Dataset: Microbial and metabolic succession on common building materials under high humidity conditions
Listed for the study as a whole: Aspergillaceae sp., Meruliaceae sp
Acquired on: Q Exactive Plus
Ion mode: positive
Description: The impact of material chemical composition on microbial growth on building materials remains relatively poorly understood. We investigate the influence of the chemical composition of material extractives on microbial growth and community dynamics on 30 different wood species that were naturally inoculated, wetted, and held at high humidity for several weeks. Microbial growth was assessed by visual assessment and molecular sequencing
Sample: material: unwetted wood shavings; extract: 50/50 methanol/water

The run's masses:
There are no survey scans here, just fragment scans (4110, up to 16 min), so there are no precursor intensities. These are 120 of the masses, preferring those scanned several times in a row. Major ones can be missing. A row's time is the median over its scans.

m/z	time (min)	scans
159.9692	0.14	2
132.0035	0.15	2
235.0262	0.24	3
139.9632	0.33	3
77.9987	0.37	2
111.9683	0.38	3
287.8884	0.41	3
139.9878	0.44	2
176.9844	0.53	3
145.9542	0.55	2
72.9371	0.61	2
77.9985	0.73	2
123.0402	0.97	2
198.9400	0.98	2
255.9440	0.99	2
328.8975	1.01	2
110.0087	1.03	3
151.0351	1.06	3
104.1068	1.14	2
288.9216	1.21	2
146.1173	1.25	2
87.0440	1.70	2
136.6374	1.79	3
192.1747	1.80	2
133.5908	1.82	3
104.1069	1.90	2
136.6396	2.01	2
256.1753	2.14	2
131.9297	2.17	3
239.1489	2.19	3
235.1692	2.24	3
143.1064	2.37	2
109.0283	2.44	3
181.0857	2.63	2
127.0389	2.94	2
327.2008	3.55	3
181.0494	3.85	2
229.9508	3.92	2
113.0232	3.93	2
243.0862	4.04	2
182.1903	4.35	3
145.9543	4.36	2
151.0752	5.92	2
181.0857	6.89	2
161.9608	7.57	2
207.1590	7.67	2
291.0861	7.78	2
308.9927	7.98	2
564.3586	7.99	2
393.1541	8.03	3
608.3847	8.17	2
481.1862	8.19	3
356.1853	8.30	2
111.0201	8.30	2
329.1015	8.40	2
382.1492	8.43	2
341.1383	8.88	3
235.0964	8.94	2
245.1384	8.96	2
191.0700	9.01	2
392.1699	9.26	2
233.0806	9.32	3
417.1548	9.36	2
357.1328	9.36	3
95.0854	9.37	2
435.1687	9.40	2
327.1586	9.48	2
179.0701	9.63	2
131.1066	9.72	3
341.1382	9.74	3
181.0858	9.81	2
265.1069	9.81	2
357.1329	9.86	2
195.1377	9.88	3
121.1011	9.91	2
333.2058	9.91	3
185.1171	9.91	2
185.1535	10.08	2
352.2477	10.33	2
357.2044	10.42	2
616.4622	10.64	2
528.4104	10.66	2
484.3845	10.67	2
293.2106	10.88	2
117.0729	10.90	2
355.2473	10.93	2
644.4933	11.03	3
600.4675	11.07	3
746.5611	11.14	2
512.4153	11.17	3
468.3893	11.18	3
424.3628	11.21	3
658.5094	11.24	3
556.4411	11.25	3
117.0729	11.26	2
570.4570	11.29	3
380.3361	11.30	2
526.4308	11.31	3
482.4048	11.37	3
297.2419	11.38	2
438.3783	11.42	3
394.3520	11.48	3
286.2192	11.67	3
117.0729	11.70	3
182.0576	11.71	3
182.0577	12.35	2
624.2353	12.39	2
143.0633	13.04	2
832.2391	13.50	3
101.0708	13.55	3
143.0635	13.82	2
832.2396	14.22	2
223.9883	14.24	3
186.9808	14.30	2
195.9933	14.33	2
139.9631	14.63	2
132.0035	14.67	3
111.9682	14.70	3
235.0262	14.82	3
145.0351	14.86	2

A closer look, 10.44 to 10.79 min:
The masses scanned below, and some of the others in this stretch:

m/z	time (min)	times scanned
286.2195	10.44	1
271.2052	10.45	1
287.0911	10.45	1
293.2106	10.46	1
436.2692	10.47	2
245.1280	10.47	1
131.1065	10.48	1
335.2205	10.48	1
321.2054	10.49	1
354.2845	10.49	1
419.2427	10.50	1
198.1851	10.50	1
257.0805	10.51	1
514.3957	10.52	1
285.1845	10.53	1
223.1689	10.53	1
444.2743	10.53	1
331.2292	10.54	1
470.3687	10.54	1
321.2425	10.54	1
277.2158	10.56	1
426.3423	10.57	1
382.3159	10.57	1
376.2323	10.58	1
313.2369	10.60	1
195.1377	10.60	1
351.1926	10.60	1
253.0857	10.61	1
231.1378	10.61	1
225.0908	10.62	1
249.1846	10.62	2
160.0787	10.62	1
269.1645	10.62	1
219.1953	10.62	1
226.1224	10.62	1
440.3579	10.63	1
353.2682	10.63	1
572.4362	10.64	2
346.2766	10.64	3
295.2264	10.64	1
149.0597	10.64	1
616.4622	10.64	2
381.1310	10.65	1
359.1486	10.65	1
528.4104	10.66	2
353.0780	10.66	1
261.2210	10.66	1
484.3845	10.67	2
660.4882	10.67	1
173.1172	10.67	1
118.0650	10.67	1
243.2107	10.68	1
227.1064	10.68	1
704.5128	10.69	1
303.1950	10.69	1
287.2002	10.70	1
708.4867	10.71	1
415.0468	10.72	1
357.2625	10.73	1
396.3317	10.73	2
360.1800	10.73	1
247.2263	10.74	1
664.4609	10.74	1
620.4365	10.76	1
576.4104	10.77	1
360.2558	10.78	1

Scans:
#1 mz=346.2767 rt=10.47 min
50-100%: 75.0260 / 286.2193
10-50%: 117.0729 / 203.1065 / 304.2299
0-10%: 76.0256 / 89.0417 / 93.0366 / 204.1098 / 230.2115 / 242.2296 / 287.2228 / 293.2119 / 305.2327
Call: Precursor loses C3H6 to 304.2299. Formula candidates: C19H40NO2S+ 0.21. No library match.

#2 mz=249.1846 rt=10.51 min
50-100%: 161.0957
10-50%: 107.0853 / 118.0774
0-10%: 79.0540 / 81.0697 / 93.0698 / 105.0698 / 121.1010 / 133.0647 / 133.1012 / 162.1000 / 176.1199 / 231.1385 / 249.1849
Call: Composition C16H25O2+; not identified further. Possibly formed in the source.
Peak formulas, by exact mass:
  79.0540: C6H7+ (C10H18O2 lost)
  81.0697: C6H9+ (C10H16O2 lost)
  105.0698: C8H9+ (C8H16O2 lost)
  107.0853: C8H11+ (C8H14O2 lost)
  118.0774: C9H10+•
  133.1012: C10H13+ (C6H12O2 lost)
  161.0957: C11H13O+ (C5H12O lost)
  249.1849: C16H25O2+ (precursor)

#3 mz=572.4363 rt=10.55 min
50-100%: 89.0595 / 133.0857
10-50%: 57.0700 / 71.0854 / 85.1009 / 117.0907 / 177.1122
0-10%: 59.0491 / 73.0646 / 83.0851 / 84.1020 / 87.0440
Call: Tentatively CCCCCCCCCCOCCOCCOCCOCCOCCOCCOCCOCCOCCO or a related isomer (C28H58O10, [M+NH4]+). Class: Organooxygen compounds.
Peak formulas, by exact mass:
  57.0700: C4H9+
  59.0491: C3H7O+
  71.0854: C5H11+
  73.0646: C4H9O+
  83.0851: C6H11+
  85.1009: C6H13+
  87.0440: C4H7O2+
  89.0595: C4H9O2+
  117.0907: C6H13O2+
  133.0857: C6H13O3+
  177.1122: C8H17O4+

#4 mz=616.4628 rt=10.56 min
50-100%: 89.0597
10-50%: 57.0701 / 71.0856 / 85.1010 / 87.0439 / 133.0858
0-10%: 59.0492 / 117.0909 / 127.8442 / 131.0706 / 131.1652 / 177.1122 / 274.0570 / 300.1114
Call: C30H66NO11+; most likely C30H62O11 as [M+NH4]+. No structure assigned. Class: Organooxygen compounds.
Possible structures for C30H62O11 [M+NH4]+ (probability):
  CCCCCCCCCCOCCOCCOCCOCCOCCOCCOCCOCCOCCOCCO 0.46
  other 0.54
Peak formulas, by exact mass:
  57.0701: C4H9+
  59.0492: C3H7O+
  71.0856: C5H11+
  85.1010: C6H13+
  87.0439: C4H7O2+
  89.0597: C4H9O2+
  117.0909: C6H13O2+
  131.0706: C6H11O3+
  133.0858: C6H13O3+
  177.1122: C8H17O4+

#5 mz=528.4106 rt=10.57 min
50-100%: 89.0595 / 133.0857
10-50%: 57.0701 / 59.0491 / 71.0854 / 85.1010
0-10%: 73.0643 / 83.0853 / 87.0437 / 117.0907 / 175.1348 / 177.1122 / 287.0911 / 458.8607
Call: Tentatively CCCCCCCCCCOCCOCCOCCOCCOCCOCCOCCOCCO or a related isomer (C26H54O9, [M+NH4]+).
Peak formulas, by exact mass:
  57.0701: C4H9+
  59.0491: C3H7O+
  71.0854: C5H11+
  83.0853: C6H11+
  85.1010: C6H13+
  87.0437: C4H7O2+
  89.0595: C4H9O2+
  117.0907: C6H13O2+
  133.0857: C6H13O3+
  177.1122: C8H17O4+

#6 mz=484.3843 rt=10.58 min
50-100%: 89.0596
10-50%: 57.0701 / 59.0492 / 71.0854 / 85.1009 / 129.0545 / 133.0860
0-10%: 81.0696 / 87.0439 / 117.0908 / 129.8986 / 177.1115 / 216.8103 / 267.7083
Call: Tentatively CCCCCCCCCCOCCOCCOCCOCCOCCOCCOCCO or a related isomer (C24H50O8, [M+NH4]+).
Peak formulas, by exact mass:
  57.0701: C4H9+
  59.0492: C3H7O+
  71.0854: C5H11+
  85.1009: C6H13+
  87.0439: C4H7O2+
  89.0596: C4H9O2+
  129.0545: C6H9O3+
  133.0860: C6H13O3+
  177.1115: C8H17O4+

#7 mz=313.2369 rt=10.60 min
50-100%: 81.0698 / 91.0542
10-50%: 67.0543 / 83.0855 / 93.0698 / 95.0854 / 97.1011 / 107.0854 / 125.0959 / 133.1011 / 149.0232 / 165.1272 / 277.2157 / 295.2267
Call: Composition C18H33O4+; not identified further.
Peak formulas, by exact mass:
  67.0543: C5H7+
  81.0698: C6H9+
  83.0855: C6H11+
  91.0542: C7H7+
  93.0698: C7H9+
  95.0854: C7H11+
  97.1011: C7H13+
  107.0854: C8H11+
  125.0959: C8H13O+ (C10H20O3 lost)
  133.1011: C10H13+
  165.1272: C11H17O+ (C7H16O3 lost)
  277.2157: C18H29O2+ (2 H2O lost)
  295.2267: C18H31O3+ (H2O lost)

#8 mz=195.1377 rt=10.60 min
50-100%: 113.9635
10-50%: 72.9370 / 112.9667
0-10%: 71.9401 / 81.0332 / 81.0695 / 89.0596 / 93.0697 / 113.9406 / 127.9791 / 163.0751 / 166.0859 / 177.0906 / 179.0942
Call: C12H19O2+; most likely C12H18O2 as [M+H]+. No structure assigned. Much of the strong signal is not assigned to this ion.

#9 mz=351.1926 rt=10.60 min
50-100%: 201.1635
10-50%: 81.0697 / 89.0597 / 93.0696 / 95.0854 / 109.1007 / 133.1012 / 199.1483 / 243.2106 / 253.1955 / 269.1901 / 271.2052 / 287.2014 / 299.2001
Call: By mass alone: 133.1012 C10H13+, 109.1007 C8H13+, 95.0854 C7H11+, 93.0696 C7H9+, 89.0597 C4H9O2+, 81.0697 C6H9+. Often a marker: 89.0597 (polyethylene glycol unit); isomers are possible. Formula candidates: C21H28NaO3+ 0.18. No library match.

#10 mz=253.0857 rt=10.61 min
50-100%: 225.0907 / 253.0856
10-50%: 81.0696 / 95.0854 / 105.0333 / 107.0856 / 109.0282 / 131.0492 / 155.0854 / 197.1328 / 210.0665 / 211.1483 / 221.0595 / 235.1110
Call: Composition C16H13O3+; not identified further.
Peak formulas, by exact mass:
  105.0333: C7H5O+ (C9H8O2 lost)
  109.0282: C6H5O2+ (C10H8O lost)
  131.0492: C9H7O+ (C7H6O2 lost)
  155.0854: C12H11+ (C4H2O3 lost)
  210.0665: C14H10O2+•
  221.0595: C15H9O2+ (CH4O lost)
  225.0907: C15H13O2+ (CO lost)
  253.0856: C16H13O3+ (precursor)

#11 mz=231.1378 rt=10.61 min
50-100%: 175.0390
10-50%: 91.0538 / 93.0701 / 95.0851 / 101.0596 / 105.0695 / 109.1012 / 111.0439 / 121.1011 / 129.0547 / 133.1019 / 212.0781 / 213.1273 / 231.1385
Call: Composition C15H19O2+; not identified further.
Possible structures (probability):
  Atractylenolide III, C=C1CCCC2(C)CC3(O)OC(=O)C(C)=C3CC12 as [M+H-H2O]+ 0.26
  Atractylenolide I, C=C1CCCC2(C)C=C3OC(=O)C(C)=C3CC12 as [M+H]+ 0.03
  other 0.71
Peak formulas, by exact mass:
  91.0538: C7H7+ (C8H12O2 lost)
  93.0701: C7H9+ (C8H10O2 lost)
  95.0851: C7H11+ (C8H8O2 lost)
  101.0596: C5H9O2+ (C10H10 lost)
  105.0695: C8H9+ (C7H10O2 lost)
  109.1012: C8H13+ (C7H6O2 lost)
  111.0439: C6H7O2+ (C9H12 lost)
  121.1011: C9H13+ (C6H6O2 lost)
  133.1019: C10H13+ (C5H6O2 lost)
  213.1273: C15H17O+ (H2O lost)
  231.1385: C15H19O2+ (precursor)

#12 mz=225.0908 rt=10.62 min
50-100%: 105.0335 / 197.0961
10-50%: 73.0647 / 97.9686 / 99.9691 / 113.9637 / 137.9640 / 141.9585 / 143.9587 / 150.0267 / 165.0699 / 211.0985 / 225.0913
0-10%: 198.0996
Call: Ion formula probably C15H13O2+.
Peak formulas, by exact mass:
  105.0335: C7H5O+ (C8H8O lost)
  165.0699: C13H9+ (C2H4O2 lost)
  197.0961: C14H13O+ (CO lost)
  225.0913: C15H13O2+ (precursor)

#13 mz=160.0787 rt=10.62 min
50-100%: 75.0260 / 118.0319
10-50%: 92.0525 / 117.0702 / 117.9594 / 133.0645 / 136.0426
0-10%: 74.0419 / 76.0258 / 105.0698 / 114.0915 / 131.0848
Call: Ion formula probably C7H14NOS+.
Peak formulas, by exact mass:
  75.0260: C3H7S+ (C4H7NO lost)
  92.0525: C3H10NS+ (C4H4O lost)
  114.0915: C6H12NO+ (CH2S lost)
  118.0319: C4H8NOS+ (C3H6 lost)

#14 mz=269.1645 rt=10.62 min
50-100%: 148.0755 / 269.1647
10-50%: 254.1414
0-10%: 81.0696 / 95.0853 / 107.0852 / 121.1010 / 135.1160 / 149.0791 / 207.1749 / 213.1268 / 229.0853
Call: [M+H]+ of C17H20N2O: Michler`s ketone, CN(C)c1ccc(C(=O)c2ccc(N(C)C)cc2)cc1.
Possible structures for C17H20N2O [M+H]+ (probability):
  Michler`s ketone, CN(C)c1ccc(C(=O)c2ccc(N(C)C)cc2)cc1 0.95
  other 0.05
Peak formulas, by exact mass:
  148.0755: C9H10NO+ (piece *C(=O)c1ccc(N(C)C)cc1)
  254.1414: C16H18N2O+•
  269.1647: C17H21N2O+ (precursor)

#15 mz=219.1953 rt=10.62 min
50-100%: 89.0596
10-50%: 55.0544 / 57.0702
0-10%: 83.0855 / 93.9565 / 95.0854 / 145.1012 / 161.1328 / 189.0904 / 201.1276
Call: C12H27O3+; most likely C12H26O3 as [M+H]+. No structure assigned.
Peak formulas, by exact mass:
  55.0544: C4H7+
  57.0702: C4H9+ (C8H18O3 lost)
  83.0855: C6H11+
  95.0854: C7H11+

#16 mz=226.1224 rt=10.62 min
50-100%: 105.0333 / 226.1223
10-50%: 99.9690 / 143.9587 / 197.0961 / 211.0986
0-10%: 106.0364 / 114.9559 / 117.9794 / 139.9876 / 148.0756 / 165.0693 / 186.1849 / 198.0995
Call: Tentatively [4-(dimethylamino)phenyl]-phenylmethanone, CN(C)c1ccc(C(=O)c2ccccc2)cc1 or a related isomer (C15H15NO, [M+H]+). Class: Benzene and substituted derivatives.
Possible structures for C15H15NO [M+H]+ (probability):
  [4-(dimethylamino)phenyl]-phenylmethanone, CN(C)c1ccc(C(=O)c2ccccc2)cc1 0.34
  other 0.66
Peak formulas, by exact mass:
  105.0333: C7H5O+ (C8H11N lost)
  148.0756: C9H10NO+ (C6H6 lost)
  165.0693: C13H9+ (C2H7NO lost)
  197.0961: C14H13O+ (CH3N lost)
  211.0986: C14H13NO+•
  226.1223: C15H16NO+ (precursor)

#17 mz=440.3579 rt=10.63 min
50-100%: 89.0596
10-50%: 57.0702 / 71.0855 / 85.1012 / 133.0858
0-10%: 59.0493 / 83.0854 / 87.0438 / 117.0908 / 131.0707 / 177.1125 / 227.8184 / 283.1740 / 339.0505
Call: Tentatively CCCCCCCCCCOCCOCCOCCOCCOCCOCCO or a related isomer (C22H46O7, [M+NH4]+).
Peak formulas, by exact mass:
  57.0702: C4H9+
  71.0855: C5H11+
  83.0854: C6H11+
  85.1012: C6H13+
  89.0596: C4H9O2+
  133.0858: C6H13O3+
  177.1125: C8H17O4+

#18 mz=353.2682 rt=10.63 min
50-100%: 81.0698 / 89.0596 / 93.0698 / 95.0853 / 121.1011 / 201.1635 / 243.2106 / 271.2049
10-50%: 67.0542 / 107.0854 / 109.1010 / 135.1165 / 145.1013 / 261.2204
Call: Composition C21H37O4+; not identified further.
Peak formulas, by exact mass:
  67.0542: C5H7+
  81.0698: C6H9+
  93.0698: C7H9+
  95.0853: C7H11+
  107.0854: C8H11+
  109.1010: C8H13+
  121.1011: C9H13+
  135.1165: C10H15+
  145.1013: C11H13+
  243.2106: C18H27+
  261.2204: C18H29O+ (C3H8O3 lost)
  271.2049: C19H27O+

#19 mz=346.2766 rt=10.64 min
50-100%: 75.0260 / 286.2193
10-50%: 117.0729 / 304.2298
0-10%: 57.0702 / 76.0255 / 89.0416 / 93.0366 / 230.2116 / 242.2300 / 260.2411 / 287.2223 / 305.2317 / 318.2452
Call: Precursor loses C3H6 to 304.2298. Formula candidates: C19H40NO2S+ 0.32. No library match.

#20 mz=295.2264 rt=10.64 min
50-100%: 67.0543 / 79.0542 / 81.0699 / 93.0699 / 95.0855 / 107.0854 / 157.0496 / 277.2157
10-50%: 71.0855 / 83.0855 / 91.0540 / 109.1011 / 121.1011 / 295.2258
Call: Composition C18H31O3+; not identified further.
Peak formulas, by exact mass:
  67.0543: C5H7+
  71.0855: C5H11+
  79.0542: C6H7+
  81.0699: C6H9+
  83.0855: C6H11+
  91.0540: C7H7+
  93.0699: C7H9+
  95.0855: C7H11+
  107.0854: C8H11+ (C10H20O3 lost)
  109.1011: C8H13+ (C10H18O3 lost)
  121.1011: C9H13+ (C9H18O3 lost)
  277.2157: C18H29O2+ (H2O lost)
  295.2258: C18H31O3+ (precursor)

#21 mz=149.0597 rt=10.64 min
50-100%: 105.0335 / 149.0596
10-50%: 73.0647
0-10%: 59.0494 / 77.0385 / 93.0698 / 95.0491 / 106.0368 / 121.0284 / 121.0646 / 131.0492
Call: Composition C9H9O2+; not identified further.
Peak formulas, by exact mass:
  105.0335: C7H5O+ (C2H4O lost)
  121.0284: C7H5O2+ (C2H4 lost)
  149.0596: C9H9O2+ (precursor)

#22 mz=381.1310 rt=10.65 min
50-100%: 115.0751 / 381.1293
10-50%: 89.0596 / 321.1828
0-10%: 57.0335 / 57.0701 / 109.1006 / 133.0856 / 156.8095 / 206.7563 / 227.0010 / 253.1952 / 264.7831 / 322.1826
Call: Composition C20H22NaO6+; not identified further.
Peak formulas, by exact mass:
  57.0335: C3H5O+
  57.0701: C4H9+
  89.0596: C4H9O2+
  109.1006: C8H13+
  115.0751: C6H11O2+
  133.0856: C6H13O3+
  381.1293: C20H22NaO6+ (precursor)

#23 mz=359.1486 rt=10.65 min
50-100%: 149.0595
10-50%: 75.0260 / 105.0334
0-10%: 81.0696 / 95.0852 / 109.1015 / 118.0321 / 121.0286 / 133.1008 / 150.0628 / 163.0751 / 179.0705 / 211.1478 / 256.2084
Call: [M+H]+ of C20H22O6; best candidate, uncertain: Triethylene glycol dibenzoate, O=C(OCCOCCOCCOC(=O)c1ccccc1)c1ccccc1. Class: Benzene and substituted derivatives.
Possible structures for C20H22O6 [M+H]+ (probability):
  Triethylene glycol dibenzoate, O=C(OCCOCCOCCOC(=O)c1ccccc1)c1ccccc1 0.59
  other 0.41
Peak formulas, by exact mass:
  105.0334: C7H5O+
  149.0595: C9H9O2+
  163.0751: C10H11O2+ (C10H12O4 lost)

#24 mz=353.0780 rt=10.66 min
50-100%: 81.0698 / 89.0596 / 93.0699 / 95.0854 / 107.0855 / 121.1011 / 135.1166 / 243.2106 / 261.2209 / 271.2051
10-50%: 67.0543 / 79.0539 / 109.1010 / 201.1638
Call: By mass alone: 135.1166 C10H15+, 121.1011 C9H13+, 109.1010 C8H13+, 107.0855 C8H11+, 95.0854 C7H11+, 93.0699 C7H9+, 89.0596 C4H9O2+, 81.0698 C6H9+, 79.0539 C6H7+, 67.0543 C5H7+. Often a marker: 89.0596 (polyethylene glycol unit); isomers are possible. Formula: undetermined. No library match.

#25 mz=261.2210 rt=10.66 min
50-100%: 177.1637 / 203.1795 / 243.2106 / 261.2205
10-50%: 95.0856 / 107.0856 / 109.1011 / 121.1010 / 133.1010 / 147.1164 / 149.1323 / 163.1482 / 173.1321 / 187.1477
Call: Composition C18H29O+; not identified further. Possibly formed in the source.
Peak formulas, by exact mass:
  95.0856: C7H11+ (C11H18O lost)
  107.0856: C8H11+ (C10H18O lost)
  109.1011: C8H13+ (C10H16O lost)
  121.1010: C9H13+ (C9H16O lost)
  133.1010: C10H13+ (C8H16O lost)
  147.1164: C11H15+ (C7H14O lost)
  149.1323: C11H17+ (C7H12O lost)
  163.1482: C12H19+ (C6H10O lost)
  173.1321: C13H17+ (C5H12O lost)
  177.1637: C13H21+ (C5H8O lost)
  187.1477: C14H19+ (C4H10O lost)
  203.1795: C15H23+ (C3H6O lost)
  243.2106: C18H27+ (H2O lost)
  261.2205: C18H29O+ (precursor)

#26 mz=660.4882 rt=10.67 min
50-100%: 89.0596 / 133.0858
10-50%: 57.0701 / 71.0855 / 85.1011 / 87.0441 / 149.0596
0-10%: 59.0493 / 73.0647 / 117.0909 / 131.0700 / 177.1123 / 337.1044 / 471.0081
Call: Tentatively CCCCCCCCCCOCCOCCOCCOCCOCCOCCOCCOCCOCCOCCOCCO or a related isomer (C32H66O12, [M+NH4]+). Class: Organooxygen compounds.
Peak formulas, by exact mass:
  57.0701: C4H9+
  71.0855: C5H11+
  73.0647: C4H9O+
  85.1011: C6H13+
  87.0441: C4H7O2+
  89.0596: C4H9O2+
  133.0858: C6H13O3+
  149.0596: C9H9O2+
  177.1123: C8H17O4+

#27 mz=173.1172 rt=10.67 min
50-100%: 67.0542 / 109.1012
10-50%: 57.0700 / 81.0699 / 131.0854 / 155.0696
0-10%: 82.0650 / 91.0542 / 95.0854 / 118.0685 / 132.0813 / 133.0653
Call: C9H17O3+; most likely C9H16O3 as [M+H]+. No structure assigned.
Possible structures for C9H16O3 [M+H]+ (probability):
  FA 9:1+1O, O=CCCCCCCCC(=O)O 0.05
  8-oxo-nonanoic acid, CC(=O)CCCCCCC(=O)O 0.05
  other 0.90
Peak formulas, by exact mass:
  57.0700: C4H9+ (C5H8O3 lost)
  67.0542: C5H7+ (C4H10O3 lost)
  81.0699: C6H9+ (C3H8O3 lost)
  91.0542: C7H7+
  95.0854: C7H11+ (C2H6O3 lost)
  109.1012: C8H13+ (CH2O2 + H2O lost)

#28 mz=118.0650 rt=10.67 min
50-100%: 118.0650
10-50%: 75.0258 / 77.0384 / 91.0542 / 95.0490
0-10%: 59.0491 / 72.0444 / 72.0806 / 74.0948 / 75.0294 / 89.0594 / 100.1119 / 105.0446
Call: Composition C8H8N+; not identified further.

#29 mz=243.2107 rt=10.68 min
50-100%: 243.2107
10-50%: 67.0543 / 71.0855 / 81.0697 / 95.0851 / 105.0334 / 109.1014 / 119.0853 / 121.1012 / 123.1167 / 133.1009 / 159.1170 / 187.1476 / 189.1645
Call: Composition C18H27+; not identified further.
Peak formulas, by exact mass:
  67.0543: C5H7+ (C13H20 lost)
  71.0855: C5H11+ (C13H16 lost)
  81.0697: C6H9+ (C12H18 lost)
  95.0851: C7H11+ (C11H16 lost)
  109.1014: C8H13+ (C10H14 lost)
  119.0853: C9H11+ (C9H16 lost)
  121.1012: C9H13+ (C9H14 lost)
  123.1167: C9H15+ (C9H12 lost)
  133.1009: C10H13+ (C8H14 lost)
  159.1170: C12H15+ (C6H12 lost)
  187.1476: C14H19+ (C4H8 lost)
  189.1645: C14H21+ (C4H6 lost)
  243.2107: C18H27+ (precursor)

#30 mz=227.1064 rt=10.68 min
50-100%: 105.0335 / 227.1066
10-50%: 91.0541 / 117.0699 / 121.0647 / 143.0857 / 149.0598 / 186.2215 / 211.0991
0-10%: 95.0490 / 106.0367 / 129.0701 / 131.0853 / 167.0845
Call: Composition C15H15O2+; not identified further.
Peak formulas, by exact mass:
  91.0541: C7H7+ (C8H8O2 lost)
  95.0490: C6H7O+ (C9H8O lost)
  105.0335: C7H5O+ (C8H10O lost)
  117.0699: C9H9+ (C6H6O2 lost)
  121.0647: C8H9O+ (C7H6O lost)
  129.0701: C10H9+ (C5H6O2 lost)
  131.0853: C10H11+ (C5H4O2 lost)
  143.0857: C11H11+ (C4H4O2 lost)
  149.0598: C9H9O2+ (C6H6 lost)
  167.0845: C13H11+ (C2H4O2 lost)
  227.1066: C15H15O2+ (precursor)

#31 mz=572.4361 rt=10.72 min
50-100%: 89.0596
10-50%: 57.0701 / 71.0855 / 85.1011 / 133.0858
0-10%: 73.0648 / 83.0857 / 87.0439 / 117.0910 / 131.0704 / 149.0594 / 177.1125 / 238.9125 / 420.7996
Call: Tentatively CCCCCCCCCCOCCOCCOCCOCCOCCOCCOCCOCCOCCO or a related isomer (C28H58O10, [M+NH4]+). Class: Organooxygen compounds.
Peak formulas, by exact mass:
  57.0701: C4H9+
  71.0855: C5H11+
  85.1011: C6H13+
  87.0439: C4H7O2+
  89.0596: C4H9O2+
  133.0858: C6H13O3+

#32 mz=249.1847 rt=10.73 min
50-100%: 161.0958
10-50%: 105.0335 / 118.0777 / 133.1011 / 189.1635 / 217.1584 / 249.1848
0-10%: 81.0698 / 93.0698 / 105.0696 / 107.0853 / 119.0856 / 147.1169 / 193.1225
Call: Composition C16H25O2+; not identified further.
Peak formulas, by exact mass:
  105.0335: C7H5O+ (C9H20O lost)
  105.0696: C8H9+ (C8H16O2 lost)
  118.0777: C9H10+•
  119.0856: C9H11+ (C7H14O2 lost)
  133.1011: C10H13+ (C6H12O2 lost)
  147.1169: C11H15+ (C5H10O2 lost)
  161.0958: C11H13O+ (C5H12O lost)
  189.1635: C14H21+ (C2H4O2 lost)
  193.1225: C12H17O2+ (C4H8 lost)
  217.1584: C15H21O+ (CH4O lost)
  249.1848: C16H25O2+ (precursor)

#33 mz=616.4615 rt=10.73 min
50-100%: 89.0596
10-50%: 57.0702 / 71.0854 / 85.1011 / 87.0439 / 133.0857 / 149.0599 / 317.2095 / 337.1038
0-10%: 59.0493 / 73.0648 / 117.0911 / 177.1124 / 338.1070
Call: C30H66NO11+; most likely C30H62O11 as [M+NH4]+. No structure assigned. Class: Organooxygen compounds.
Possible structures for C30H62O11 [M+NH4]+ (probability):
  CCCCCCCCCCOCCOCCOCCOCCOCCOCCOCCOCCOCCOCCO 0.46
  other 0.54
Peak formulas, by exact mass:
  57.0702: C4H9+
  71.0854: C5H11+
  73.0648: C4H9O+
  85.1011: C6H13+
  87.0439: C4H7O2+
  89.0596: C4H9O2+
  117.0911: C6H13O2+
  133.0857: C6H13O3+
  149.0599: C9H9O2+
  177.1124: C8H17O4+
  317.2095: C20H29O3+

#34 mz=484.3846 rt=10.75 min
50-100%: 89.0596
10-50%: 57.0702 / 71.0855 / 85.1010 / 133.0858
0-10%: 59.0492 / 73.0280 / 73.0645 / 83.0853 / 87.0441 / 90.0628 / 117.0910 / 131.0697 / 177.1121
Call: Tentatively CCCCCCCCCCOCCOCCOCCOCCOCCOCCOCCO or a related isomer (C24H50O8, [M+NH4]+).
Peak formulas, by exact mass:
  57.0702: C4H9+
  59.0492: C3H7O+
  71.0855: C5H11+
  85.1010: C6H13+
  87.0441: C4H7O2+
  89.0596: C4H9O2+
  117.0910: C6H13O2+
  133.0858: C6H13O3+
  177.1121: C8H17O4+

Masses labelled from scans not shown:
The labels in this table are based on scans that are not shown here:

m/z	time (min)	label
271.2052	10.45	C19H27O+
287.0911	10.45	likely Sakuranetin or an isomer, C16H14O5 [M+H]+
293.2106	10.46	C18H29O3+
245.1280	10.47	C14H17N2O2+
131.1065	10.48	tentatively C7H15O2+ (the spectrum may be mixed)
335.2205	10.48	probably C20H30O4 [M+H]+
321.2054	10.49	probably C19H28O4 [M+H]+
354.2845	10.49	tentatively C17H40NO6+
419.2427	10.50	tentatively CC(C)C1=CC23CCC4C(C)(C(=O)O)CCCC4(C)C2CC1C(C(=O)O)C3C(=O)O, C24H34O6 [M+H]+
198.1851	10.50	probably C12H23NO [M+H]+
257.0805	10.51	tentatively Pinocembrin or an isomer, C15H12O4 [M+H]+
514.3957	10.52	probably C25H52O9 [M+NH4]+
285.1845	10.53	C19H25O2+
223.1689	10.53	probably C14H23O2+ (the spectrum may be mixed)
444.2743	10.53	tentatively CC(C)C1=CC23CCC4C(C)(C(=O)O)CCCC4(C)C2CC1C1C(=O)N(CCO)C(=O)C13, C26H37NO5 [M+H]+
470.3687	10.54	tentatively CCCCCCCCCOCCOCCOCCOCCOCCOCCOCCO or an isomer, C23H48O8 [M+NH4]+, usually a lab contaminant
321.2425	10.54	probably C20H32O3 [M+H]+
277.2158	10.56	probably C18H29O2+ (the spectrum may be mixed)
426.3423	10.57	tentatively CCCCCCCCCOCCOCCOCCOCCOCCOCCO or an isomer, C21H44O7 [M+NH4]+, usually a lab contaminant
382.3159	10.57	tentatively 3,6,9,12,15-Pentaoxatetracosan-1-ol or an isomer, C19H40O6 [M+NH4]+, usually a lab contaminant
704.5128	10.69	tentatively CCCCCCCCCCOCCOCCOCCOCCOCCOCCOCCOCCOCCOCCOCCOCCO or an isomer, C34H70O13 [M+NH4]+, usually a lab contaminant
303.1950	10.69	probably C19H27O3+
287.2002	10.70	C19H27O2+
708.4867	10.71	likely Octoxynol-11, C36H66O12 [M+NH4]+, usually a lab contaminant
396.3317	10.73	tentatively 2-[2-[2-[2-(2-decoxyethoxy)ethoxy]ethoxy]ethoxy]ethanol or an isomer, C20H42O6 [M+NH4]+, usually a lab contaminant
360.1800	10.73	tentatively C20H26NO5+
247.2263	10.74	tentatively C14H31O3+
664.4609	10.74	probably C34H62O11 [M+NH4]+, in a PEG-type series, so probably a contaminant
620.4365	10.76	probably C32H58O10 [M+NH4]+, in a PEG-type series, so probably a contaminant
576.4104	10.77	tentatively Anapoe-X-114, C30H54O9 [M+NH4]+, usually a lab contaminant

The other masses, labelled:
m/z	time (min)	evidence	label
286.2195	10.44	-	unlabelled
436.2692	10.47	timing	probably [M+NH4]+ of the molecule that gives 419.2427 (C24H34O6)
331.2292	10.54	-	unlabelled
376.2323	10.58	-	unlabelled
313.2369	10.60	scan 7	C18H33O4+
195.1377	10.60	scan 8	probably C12H18O2 [M+H]+ (the spectrum may be mixed)
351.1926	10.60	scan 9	unlabelled
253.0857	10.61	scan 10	C16H13O3+
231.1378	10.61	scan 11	C15H19O2+
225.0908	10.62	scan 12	tentatively C15H13O2+
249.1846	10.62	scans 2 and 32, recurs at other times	C16H25O2+ (perhaps background, or a peak's tail)
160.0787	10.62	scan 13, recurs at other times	tentatively C7H14NOS+ (perhaps background, or a peak's tail)
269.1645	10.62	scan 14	Michler`s ketone, C17H20N2O [M+H]+, usually a lab contaminant
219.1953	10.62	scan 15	probably C12H26O3 [M+H]+
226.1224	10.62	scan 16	tentatively [4-(dimethylamino)phenyl]-phenylmethanone or an isomer, C15H15NO [M+H]+, usually a lab contaminant
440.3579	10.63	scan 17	tentatively CCCCCCCCCCOCCOCCOCCOCCOCCOCCO or an isomer, C22H46O7 [M+NH4]+, usually a lab contaminant
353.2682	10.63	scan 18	C21H37O4+
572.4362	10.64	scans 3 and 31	tentatively CCCCCCCCCCOCCOCCOCCOCCOCCOCCOCCOCCOCCO or an isomer, C28H58O10 [M+NH4]+, usually a lab contaminant
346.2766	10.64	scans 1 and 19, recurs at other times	unlabelled (perhaps background, or a peak's tail)
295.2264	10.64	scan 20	C18H31O3+
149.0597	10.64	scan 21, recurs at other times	C9H9O2+ (perhaps background, or a peak's tail)
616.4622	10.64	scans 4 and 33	probably C30H62O11 [M+NH4]+, in a PEG-type series, so probably a contaminant
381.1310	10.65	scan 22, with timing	probably [M+Na]+ of the molecule that gives 359.1486 (tentatively Triethylene glycol dibenzoate), usually a lab contaminant
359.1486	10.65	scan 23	tentatively Triethylene glycol dibenzoate, C20H22O6 [M+H]+, usually a lab contaminant
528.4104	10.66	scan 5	tentatively CCCCCCCCCCOCCOCCOCCOCCOCCOCCOCCOCCO or an isomer, C26H54O9 [M+NH4]+, usually a lab contaminant
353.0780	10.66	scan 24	unlabelled
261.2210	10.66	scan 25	C18H29O+
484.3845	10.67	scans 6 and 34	tentatively CCCCCCCCCCOCCOCCOCCOCCOCCOCCOCCO or an isomer, C24H50O8 [M+NH4]+, usually a lab contaminant
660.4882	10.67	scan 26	tentatively CCCCCCCCCCOCCOCCOCCOCCOCCOCCOCCOCCOCCOCCOCCO or an isomer, C32H66O12 [M+NH4]+, usually a lab contaminant
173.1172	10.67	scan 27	probably C9H16O3 [M+H]+
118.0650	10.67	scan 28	probably C8H8N+
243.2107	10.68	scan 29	C18H27+
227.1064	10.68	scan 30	C15H15O2+
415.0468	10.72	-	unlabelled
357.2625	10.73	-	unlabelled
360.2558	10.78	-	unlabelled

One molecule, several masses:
- At 10.50 min, 2 masses probably come from one molecule, tentatively CC(C)C1=CC23CCC4C(C)(C(=O)O)CCCC4(C)C2CC1C(C(=O)O)C3C(=O)O (C24H34O6): 419.2427 [M+H]+ and 436.2692 [M+NH4]+.
- At 10.65 min, 2 masses probably come from one molecule, tentatively Triethylene glycol dibenzoate (C20H22O6), usually a lab contaminant: 359.1486 [M+H]+ and 381.1310 [M+Na]+.